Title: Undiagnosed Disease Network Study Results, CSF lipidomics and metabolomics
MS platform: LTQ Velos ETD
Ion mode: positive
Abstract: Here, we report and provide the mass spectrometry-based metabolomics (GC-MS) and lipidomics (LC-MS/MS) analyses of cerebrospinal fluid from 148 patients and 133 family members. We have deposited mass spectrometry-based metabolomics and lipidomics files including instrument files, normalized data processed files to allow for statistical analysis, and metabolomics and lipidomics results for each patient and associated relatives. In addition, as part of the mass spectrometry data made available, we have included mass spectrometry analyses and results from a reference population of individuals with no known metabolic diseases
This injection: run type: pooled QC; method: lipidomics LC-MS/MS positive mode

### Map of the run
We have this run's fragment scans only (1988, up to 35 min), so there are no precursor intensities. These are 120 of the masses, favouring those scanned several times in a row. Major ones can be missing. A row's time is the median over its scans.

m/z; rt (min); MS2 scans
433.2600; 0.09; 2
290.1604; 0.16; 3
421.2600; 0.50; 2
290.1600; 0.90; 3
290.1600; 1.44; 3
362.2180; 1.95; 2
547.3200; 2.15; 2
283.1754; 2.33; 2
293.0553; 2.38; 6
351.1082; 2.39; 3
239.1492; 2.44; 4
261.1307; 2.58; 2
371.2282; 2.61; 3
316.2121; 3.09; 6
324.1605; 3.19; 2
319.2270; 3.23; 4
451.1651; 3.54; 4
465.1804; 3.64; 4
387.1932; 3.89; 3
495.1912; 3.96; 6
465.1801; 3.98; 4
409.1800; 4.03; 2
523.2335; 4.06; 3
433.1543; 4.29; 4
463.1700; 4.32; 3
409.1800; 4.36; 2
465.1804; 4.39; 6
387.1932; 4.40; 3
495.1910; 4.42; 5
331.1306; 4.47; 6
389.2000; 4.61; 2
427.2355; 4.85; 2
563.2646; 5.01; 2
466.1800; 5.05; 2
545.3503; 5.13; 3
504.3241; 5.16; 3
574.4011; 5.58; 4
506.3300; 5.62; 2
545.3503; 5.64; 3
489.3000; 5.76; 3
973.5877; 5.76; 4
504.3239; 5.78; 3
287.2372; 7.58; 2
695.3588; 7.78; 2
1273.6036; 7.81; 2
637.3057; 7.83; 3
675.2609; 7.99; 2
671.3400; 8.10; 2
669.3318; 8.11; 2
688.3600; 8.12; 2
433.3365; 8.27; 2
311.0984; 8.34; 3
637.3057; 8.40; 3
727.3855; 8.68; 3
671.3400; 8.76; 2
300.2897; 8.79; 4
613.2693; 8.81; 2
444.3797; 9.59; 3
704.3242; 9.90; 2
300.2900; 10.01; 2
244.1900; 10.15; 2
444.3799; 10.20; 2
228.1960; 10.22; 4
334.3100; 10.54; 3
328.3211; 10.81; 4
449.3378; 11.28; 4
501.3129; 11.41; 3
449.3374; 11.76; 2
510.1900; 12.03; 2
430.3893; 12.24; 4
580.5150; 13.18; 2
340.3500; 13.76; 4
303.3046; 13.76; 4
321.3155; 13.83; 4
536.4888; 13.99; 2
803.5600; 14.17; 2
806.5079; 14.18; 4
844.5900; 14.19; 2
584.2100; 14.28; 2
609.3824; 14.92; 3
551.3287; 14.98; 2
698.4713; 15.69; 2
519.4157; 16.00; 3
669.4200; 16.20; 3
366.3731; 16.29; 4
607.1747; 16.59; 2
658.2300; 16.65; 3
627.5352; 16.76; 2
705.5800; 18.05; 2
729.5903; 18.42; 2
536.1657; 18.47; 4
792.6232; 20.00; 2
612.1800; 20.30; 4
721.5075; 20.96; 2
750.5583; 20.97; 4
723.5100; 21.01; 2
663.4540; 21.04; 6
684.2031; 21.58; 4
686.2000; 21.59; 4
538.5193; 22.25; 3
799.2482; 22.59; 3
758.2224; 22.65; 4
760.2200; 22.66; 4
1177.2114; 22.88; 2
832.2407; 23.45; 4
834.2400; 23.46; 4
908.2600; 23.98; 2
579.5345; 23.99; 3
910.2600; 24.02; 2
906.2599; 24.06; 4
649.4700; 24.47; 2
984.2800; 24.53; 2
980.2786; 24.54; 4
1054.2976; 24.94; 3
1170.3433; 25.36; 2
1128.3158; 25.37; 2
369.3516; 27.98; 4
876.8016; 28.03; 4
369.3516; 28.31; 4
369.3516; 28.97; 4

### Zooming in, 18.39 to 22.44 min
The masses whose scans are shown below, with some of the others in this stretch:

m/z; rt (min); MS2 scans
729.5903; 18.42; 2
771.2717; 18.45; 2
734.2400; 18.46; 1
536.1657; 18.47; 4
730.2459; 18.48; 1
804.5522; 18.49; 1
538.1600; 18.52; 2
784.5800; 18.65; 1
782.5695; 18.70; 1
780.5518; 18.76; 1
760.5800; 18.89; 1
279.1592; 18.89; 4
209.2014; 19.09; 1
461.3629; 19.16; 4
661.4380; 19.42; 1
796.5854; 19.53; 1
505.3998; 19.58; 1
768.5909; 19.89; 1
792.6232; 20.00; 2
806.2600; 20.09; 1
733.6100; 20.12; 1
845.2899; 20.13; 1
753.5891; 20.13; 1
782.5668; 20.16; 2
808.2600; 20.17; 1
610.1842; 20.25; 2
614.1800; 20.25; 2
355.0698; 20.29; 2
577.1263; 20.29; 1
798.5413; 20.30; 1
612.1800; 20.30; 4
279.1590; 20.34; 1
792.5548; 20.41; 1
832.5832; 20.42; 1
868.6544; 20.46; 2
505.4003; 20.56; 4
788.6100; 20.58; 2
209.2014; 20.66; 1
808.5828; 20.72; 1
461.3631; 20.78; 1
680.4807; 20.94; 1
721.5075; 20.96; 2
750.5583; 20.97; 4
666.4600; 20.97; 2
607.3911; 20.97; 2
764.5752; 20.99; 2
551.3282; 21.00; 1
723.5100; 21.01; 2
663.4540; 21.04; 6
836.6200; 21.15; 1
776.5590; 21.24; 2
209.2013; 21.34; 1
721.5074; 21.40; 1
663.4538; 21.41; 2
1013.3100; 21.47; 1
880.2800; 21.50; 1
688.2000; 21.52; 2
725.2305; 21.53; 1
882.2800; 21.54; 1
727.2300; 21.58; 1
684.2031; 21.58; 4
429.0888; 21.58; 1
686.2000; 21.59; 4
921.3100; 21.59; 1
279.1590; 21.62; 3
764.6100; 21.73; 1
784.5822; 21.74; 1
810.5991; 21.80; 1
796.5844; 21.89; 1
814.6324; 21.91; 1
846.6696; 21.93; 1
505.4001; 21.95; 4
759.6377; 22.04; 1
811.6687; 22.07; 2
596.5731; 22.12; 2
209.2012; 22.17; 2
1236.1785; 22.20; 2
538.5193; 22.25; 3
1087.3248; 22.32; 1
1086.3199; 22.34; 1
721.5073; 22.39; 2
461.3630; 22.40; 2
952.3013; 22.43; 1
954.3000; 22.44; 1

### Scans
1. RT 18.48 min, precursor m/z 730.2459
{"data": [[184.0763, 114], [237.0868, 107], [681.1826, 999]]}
Candidate ion formulas, none certain: C34H40N3O15+, score 0.08.

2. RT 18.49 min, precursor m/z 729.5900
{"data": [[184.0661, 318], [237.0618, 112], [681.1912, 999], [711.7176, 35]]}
Tentative composition C41H82N2O6P+. A better scan would help confirm this. Much of the strong signal is not assigned to this ion.

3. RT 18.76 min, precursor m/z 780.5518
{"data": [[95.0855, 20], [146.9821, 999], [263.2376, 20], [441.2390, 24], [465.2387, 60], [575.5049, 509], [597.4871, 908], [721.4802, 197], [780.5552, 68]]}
Losses from the precursor: C3H9N to 721.4802. Fragment formulas: 575.5049 C37H67O4+, 146.9821 C2H5NaO4P+. Likely formula C42H80NO8P ([M+Na]+, ion C42H80NNaO8P+). Estimated probability 0.83. Class: Glycerophospholipids.

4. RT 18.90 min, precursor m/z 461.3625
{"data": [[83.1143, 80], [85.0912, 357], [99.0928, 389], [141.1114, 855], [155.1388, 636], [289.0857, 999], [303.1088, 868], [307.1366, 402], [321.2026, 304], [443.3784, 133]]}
Composition C29H49O4+; not identified further. A better scan would help confirm this. Much of the strong signal is not assigned to this ion.

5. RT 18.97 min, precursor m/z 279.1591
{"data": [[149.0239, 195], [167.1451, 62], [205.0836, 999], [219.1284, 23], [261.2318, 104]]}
[M+H]+ of C16H22O4; a weak lead is Dibutyl phthalate, CCCCOC(=O)c1ccccc1C(=O)OCCCC or something close to it. Much of the strong signal is not assigned to this ion.

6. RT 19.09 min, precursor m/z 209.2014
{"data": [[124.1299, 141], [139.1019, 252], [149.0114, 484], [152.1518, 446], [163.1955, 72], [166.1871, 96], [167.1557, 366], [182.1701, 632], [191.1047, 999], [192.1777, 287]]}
Losses from the precursor: C3H6 to 167.1557. Composition C13H25N2+; not identified further. A better scan would help confirm this.

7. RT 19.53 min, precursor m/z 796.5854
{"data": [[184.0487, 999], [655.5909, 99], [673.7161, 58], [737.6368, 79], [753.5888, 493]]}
Tentative composition C45H83NO8P+.

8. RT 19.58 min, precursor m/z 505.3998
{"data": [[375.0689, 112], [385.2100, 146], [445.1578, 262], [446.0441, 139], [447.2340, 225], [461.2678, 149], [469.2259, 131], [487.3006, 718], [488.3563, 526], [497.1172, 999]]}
Tentative composition C30H53N2O4+. A better scan would help confirm this.

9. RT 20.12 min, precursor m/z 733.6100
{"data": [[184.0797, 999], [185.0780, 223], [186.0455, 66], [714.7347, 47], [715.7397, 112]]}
Tentative composition C42H86O7P+. A better scan would help confirm this. Much of the strong signal is not assigned to this ion.

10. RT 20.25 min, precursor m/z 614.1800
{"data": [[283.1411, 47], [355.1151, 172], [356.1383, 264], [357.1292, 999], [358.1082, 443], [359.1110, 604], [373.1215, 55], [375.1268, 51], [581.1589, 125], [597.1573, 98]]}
Candidate ion formulas, none certain: C29H32N3O10S+, score 0.48.

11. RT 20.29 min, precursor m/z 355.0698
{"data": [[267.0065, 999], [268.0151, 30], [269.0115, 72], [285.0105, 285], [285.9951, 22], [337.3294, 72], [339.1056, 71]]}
Reads as siloxane background ion. A better scan would help confirm this. Estimated probability 0.93.

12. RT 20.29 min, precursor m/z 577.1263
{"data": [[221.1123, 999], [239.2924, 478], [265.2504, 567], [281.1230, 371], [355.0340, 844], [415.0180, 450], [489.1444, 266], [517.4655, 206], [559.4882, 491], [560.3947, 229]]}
Reads as siloxane background ion. A better scan would help confirm this. Estimated probability 0.93.

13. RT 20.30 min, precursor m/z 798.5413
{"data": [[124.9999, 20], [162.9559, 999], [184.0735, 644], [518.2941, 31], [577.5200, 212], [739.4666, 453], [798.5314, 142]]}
Assigned product ions: 739.4666 C39H73KO8P+, 577.5200 C37H69O4+, 162.9559 C2H5KO4P+. Likely formula C42H82NO8P ([M+K]+, ion C42H82KNO8P+). Estimated probability 0.87. Class: Glycerophospholipids.

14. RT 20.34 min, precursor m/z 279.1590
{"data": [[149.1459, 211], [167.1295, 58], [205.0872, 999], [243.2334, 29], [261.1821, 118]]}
Tentative composition C16H23O4+. Estimated probability 0.74.

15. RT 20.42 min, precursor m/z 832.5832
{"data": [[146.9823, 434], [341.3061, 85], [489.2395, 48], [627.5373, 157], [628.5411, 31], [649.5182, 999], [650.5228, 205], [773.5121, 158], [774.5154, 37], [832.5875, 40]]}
Losses from the precursor: C3H9N to 773.5121. Fragments: 773.5121 C43H75NaO8P+, 627.5373 C41H71O4+, 341.3061 C21H41O3+, 146.9823 C2H5NaO4P+. Tentatively the lipid PC 38:4 (C46H84NO8P, [M+Na]+). Estimated probability 0.50.

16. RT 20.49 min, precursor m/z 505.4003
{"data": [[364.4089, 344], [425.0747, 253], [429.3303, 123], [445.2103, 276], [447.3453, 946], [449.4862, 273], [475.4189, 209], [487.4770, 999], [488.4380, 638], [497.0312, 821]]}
Tentative composition C30H53N2O4+. A better scan would help confirm this.

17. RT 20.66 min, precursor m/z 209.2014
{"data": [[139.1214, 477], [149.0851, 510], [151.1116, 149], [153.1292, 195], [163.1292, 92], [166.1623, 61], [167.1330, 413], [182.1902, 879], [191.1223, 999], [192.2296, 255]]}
Losses from the precursor: HCN to 182.1902.

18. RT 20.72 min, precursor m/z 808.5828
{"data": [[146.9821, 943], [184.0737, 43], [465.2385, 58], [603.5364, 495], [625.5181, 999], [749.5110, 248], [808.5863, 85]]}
Losses from the precursor: C3H9N to 749.5110. Assigned product ions: 603.5364 C39H71O4+, 146.9821 C2H5NaO4P+. Likely formula C44H84NO8P ([M+Na]+, ion C44H84NNaO8P+). Estimated probability 0.70. Class: Glycerophospholipids.

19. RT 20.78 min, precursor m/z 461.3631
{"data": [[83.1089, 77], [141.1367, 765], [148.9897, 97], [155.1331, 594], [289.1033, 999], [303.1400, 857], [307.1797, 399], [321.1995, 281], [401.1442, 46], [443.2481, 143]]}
Composition C29H49O4+; not identified further. A better scan would help confirm this. Much of the strong signal is not assigned to this ion.

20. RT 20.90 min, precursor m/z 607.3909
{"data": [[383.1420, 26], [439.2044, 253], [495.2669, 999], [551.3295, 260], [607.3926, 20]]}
Losses from the precursor: C4H8 to 551.3295. Assigned product ions: 551.3295 C34H48O4P+, 495.2669 C30H40O4P+, 439.2044 C26H32O4P+. Likely formula C38H55O4P ([M+H]+, ion C38H56O4P+). Estimated probability 0.88. Class: Organic phosphoric acids and derivatives.
Possible structures for C38H55O4P [M+H]+ (probability): CC(C)(C)c1ccc(OP(=O)(Oc2ccc(C(C)(C)C)cc2C(C)(C)C)Oc2ccc(C(C)(C)C)cc2C(C)(C)C)cc1 (in silico) (0.16); (2-tert-butylphenyl) bis(2,4-ditert-butylphenyl) phosphate, CC(C)(C)c1ccc(OP(=O)(Oc2ccccc2C(C)(C)C)Oc2ccc(C(C)(C)C)cc2C(C)(C)C)c(C(C)(C)C)c1 (0.04); other (0.80)

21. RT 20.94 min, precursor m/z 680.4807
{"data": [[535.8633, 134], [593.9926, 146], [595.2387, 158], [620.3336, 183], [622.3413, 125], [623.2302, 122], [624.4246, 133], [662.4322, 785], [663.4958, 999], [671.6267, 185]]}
Tentative composition C42H67NO4P+. This ion alone may not settle the call.

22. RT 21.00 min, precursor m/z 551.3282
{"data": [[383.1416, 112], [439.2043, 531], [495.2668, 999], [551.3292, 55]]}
Losses from the precursor: C4H8 to 495.2668. Assigned product ions: 495.2668 C30H40O4P+, 439.2043 C26H32O4P+, 383.1416 C22H24O4P+. Likely formula C34H47O4P ([M+H]+, ion C34H48O4P+). Estimated probability 0.75.
Possible structures for C34H47O4P [M+H]+ (probability): bis(2,4-ditert-butylphenyl) phenyl phosphate, CC(C)(C)c1ccc(OP(=O)(Oc2ccccc2)Oc2ccc(C(C)(C)C)cc2C(C)(C)C)c(C(C)(C)C)c1 (0.28); CC(C)(C)c1ccc(OP(=O)(Oc2ccc(C(C)(C)C)cc2)Oc2ccc(C(C)(C)C)cc2C(C)(C)C)cc1 (in silico) (0.03); other (0.69)

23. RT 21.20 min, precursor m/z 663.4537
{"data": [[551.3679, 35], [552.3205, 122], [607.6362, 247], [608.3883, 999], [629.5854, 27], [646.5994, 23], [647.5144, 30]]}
Tentative composition C42H64O4P+. A better scan would help confirm this. Much of the strong signal is not assigned to this ion.

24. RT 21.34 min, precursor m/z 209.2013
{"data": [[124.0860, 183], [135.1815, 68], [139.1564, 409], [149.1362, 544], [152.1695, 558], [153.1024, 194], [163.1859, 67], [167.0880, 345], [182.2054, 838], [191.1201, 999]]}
Composition C13H25N2+; not identified further. A better scan would help confirm this.

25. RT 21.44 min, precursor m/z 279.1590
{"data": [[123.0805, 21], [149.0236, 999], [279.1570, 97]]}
[M+H]+ of C16H22O4; a weak lead is Dibutyl phthalate, CCCCOC(=O)c1ccccc1C(=O)OCCCC or something close to it. Estimated probability 0.52. Class: Benzene and substituted derivatives.

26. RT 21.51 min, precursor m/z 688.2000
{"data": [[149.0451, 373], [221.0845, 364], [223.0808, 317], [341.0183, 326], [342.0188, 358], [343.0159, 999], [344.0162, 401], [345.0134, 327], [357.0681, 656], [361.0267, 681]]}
Fragments with one fitting formula: 149.0451 C5H9O5+.

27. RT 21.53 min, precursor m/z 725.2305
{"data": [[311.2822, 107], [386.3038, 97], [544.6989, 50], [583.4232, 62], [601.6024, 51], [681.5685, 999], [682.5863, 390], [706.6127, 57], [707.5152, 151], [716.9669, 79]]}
Tentative composition C33H41O18+. A better scan would help confirm this. Much of the strong signal is not assigned to this ion.

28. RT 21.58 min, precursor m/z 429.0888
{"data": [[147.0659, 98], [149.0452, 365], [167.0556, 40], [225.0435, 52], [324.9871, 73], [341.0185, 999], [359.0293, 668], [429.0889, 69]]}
Reads as siloxane background ion. Estimated probability 0.95.

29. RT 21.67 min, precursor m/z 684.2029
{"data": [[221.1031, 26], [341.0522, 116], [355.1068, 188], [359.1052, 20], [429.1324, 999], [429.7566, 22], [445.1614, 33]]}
Reads as siloxane background ion. A better scan would help confirm this. Estimated probability 0.93.

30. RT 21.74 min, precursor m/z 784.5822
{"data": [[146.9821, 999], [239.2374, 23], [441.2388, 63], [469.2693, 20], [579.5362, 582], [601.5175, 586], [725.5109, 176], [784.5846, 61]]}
Losses from the precursor: C3H9N to 725.5109. Assigned ions: 725.5109 C39H75NaO8P+, 601.5175 C37H70NaO4+, 579.5362 C37H71O4+, 146.9821 C2H5NaO4P+. Tentative composition C42H84NNaO8P+. Estimated probability 0.63. Class: Glycerophospholipids.

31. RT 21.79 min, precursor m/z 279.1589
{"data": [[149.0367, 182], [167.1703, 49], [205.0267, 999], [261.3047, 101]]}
Composition C16H23O4+; not identified further. A better scan would help confirm this. Much of the strong signal is not assigned to this ion.

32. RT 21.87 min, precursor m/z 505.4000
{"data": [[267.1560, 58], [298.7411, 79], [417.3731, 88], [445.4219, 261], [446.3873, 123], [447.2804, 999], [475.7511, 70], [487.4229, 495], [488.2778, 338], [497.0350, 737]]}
Tentative composition C30H53N2O4+. A better scan would help confirm this.

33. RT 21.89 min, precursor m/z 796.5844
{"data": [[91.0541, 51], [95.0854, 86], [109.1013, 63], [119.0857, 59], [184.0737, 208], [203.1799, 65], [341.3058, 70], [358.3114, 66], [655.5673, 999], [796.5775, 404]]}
Fragments: 655.5673 C43H75O4+, 358.3114 C24H40NO+, 341.3058 C21H41O3+, 203.1799 C15H23+, 184.0737 C5H15NO4P+, 95.0854 C7H11+. Composition C45H83NO8P+; not identified further. Estimated probability 0.99. Class: Glycerophospholipids.

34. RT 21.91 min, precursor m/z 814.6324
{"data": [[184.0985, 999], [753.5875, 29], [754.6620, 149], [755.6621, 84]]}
Tentative composition C46H89NO8P+. A better scan would help confirm this.

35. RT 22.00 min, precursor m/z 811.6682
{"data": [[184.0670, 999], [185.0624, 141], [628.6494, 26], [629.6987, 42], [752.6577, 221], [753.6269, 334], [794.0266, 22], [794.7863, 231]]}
Tentative composition C47H92N2O6P+. A better scan would help confirm this. Much of the strong signal is not assigned to this ion.

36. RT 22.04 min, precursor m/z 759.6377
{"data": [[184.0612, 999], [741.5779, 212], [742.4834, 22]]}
Tentative composition C43H88N2O6P+.

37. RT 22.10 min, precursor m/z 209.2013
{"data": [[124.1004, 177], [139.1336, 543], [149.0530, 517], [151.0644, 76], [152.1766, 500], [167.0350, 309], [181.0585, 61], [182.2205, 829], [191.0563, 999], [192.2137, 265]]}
Composition C13H25N2+; not identified further. A better scan would help confirm this.

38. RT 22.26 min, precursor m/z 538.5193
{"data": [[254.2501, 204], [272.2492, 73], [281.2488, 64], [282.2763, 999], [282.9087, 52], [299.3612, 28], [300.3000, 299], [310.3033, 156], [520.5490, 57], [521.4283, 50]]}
Composition C34H68NO3+; not identified further.

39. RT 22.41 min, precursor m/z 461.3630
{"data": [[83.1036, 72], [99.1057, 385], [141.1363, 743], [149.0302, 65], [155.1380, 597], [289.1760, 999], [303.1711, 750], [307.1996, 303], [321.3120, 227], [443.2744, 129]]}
Composition C29H49O4+; not identified further. A better scan would help confirm this. Much of the strong signal is not assigned to this ion.

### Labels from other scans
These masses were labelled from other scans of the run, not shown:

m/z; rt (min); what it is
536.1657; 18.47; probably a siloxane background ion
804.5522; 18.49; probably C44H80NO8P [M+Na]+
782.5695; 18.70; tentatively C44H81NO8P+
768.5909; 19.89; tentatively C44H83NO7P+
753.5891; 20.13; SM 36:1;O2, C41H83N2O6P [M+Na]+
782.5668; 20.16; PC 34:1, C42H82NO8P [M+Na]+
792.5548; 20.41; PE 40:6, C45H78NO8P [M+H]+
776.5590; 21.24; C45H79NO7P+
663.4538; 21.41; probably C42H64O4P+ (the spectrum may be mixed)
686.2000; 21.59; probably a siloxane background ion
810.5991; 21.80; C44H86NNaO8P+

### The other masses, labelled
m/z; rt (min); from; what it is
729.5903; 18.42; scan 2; tentatively C41H82N2O6P+ (the spectrum may be mixed)
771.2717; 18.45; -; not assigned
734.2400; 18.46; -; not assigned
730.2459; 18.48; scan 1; not assigned
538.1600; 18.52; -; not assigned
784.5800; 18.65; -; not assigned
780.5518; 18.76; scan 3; probably C42H80NO8P [M+Na]+
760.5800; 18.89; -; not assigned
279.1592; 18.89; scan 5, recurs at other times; tentatively Dibutyl phthalate or an isomer, C16H22O4 [M+H]+ (the spectrum may be mixed), usually a lab contaminant (perhaps background, or a peak's tail)
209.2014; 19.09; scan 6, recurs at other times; probably C13H25N2+ (perhaps background, or a peak's tail)
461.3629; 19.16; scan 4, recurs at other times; probably C29H49O4+ (the spectrum may be mixed) (perhaps background, or a peak's tail)
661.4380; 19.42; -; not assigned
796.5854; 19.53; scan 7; tentatively C45H83NO8P+
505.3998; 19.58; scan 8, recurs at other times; tentatively C30H53N2O4+ (perhaps background, or a peak's tail)
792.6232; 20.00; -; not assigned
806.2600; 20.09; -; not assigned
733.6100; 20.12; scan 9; tentatively C42H86O7P+ (the spectrum may be mixed)
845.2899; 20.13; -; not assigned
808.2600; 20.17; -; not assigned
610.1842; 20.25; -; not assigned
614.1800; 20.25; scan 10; not assigned
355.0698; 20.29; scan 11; probably a siloxane background ion
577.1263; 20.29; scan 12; probably a siloxane background ion
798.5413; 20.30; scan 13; probably C42H82NO8P [M+K]+
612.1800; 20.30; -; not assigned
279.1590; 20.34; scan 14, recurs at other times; tentatively C16H23O4+ (perhaps background, or a peak's tail)
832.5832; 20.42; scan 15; tentatively PC 38:4, C46H84NO8P [M+Na]+
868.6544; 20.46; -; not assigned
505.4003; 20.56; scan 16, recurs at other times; tentatively C30H53N2O4+ (perhaps background, or a peak's tail)
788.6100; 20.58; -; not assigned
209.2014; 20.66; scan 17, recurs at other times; not assigned (perhaps background, or a peak's tail)
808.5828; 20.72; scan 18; probably C44H84NO8P [M+Na]+
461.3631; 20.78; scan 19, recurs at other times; probably C29H49O4+ (the spectrum may be mixed) (perhaps background, or a peak's tail)
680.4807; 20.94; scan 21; tentatively C42H67NO4P+
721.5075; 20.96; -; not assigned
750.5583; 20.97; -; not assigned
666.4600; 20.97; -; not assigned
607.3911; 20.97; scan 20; probably C38H55O4P [M+H]+
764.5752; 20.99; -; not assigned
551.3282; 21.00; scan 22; probably C34H47O4P [M+H]+
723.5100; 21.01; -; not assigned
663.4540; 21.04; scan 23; tentatively C42H64O4P+ (the spectrum may be mixed)
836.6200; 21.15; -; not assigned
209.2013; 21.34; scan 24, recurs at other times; probably C13H25N2+ (perhaps background, or a peak's tail)
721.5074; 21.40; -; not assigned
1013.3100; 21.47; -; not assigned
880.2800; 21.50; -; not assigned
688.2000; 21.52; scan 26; not assigned
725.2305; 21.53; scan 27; tentatively C33H41O18+ (the spectrum may be mixed)
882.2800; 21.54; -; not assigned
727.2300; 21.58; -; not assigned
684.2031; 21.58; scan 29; probably a siloxane background ion
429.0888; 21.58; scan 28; probably a siloxane background ion
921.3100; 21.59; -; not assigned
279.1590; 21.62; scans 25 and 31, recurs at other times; tentatively Dibutyl phthalate or an isomer, C16H22O4 [M+H]+, usually a lab contaminant (perhaps background, or a peak's tail)
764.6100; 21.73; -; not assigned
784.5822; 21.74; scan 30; tentatively C42H84NNaO8P+
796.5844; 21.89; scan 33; C45H83NO8P+
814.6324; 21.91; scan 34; tentatively C46H89NO8P+
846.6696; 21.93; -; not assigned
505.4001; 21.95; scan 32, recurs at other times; tentatively C30H53N2O4+ (perhaps background, or a peak's tail)
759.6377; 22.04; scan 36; tentatively C43H88N2O6P+
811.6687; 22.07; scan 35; tentatively C47H92N2O6P+ (the spectrum may be mixed)
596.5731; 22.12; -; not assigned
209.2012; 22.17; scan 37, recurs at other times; probably C13H25N2+ (perhaps background, or a peak's tail)
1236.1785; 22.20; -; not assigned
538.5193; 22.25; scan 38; probably C34H68NO3+
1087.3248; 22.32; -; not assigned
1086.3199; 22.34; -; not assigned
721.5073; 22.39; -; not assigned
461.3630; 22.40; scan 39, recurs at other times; probably C29H49O4+ (the spectrum may be mixed) (perhaps background, or a peak's tail)
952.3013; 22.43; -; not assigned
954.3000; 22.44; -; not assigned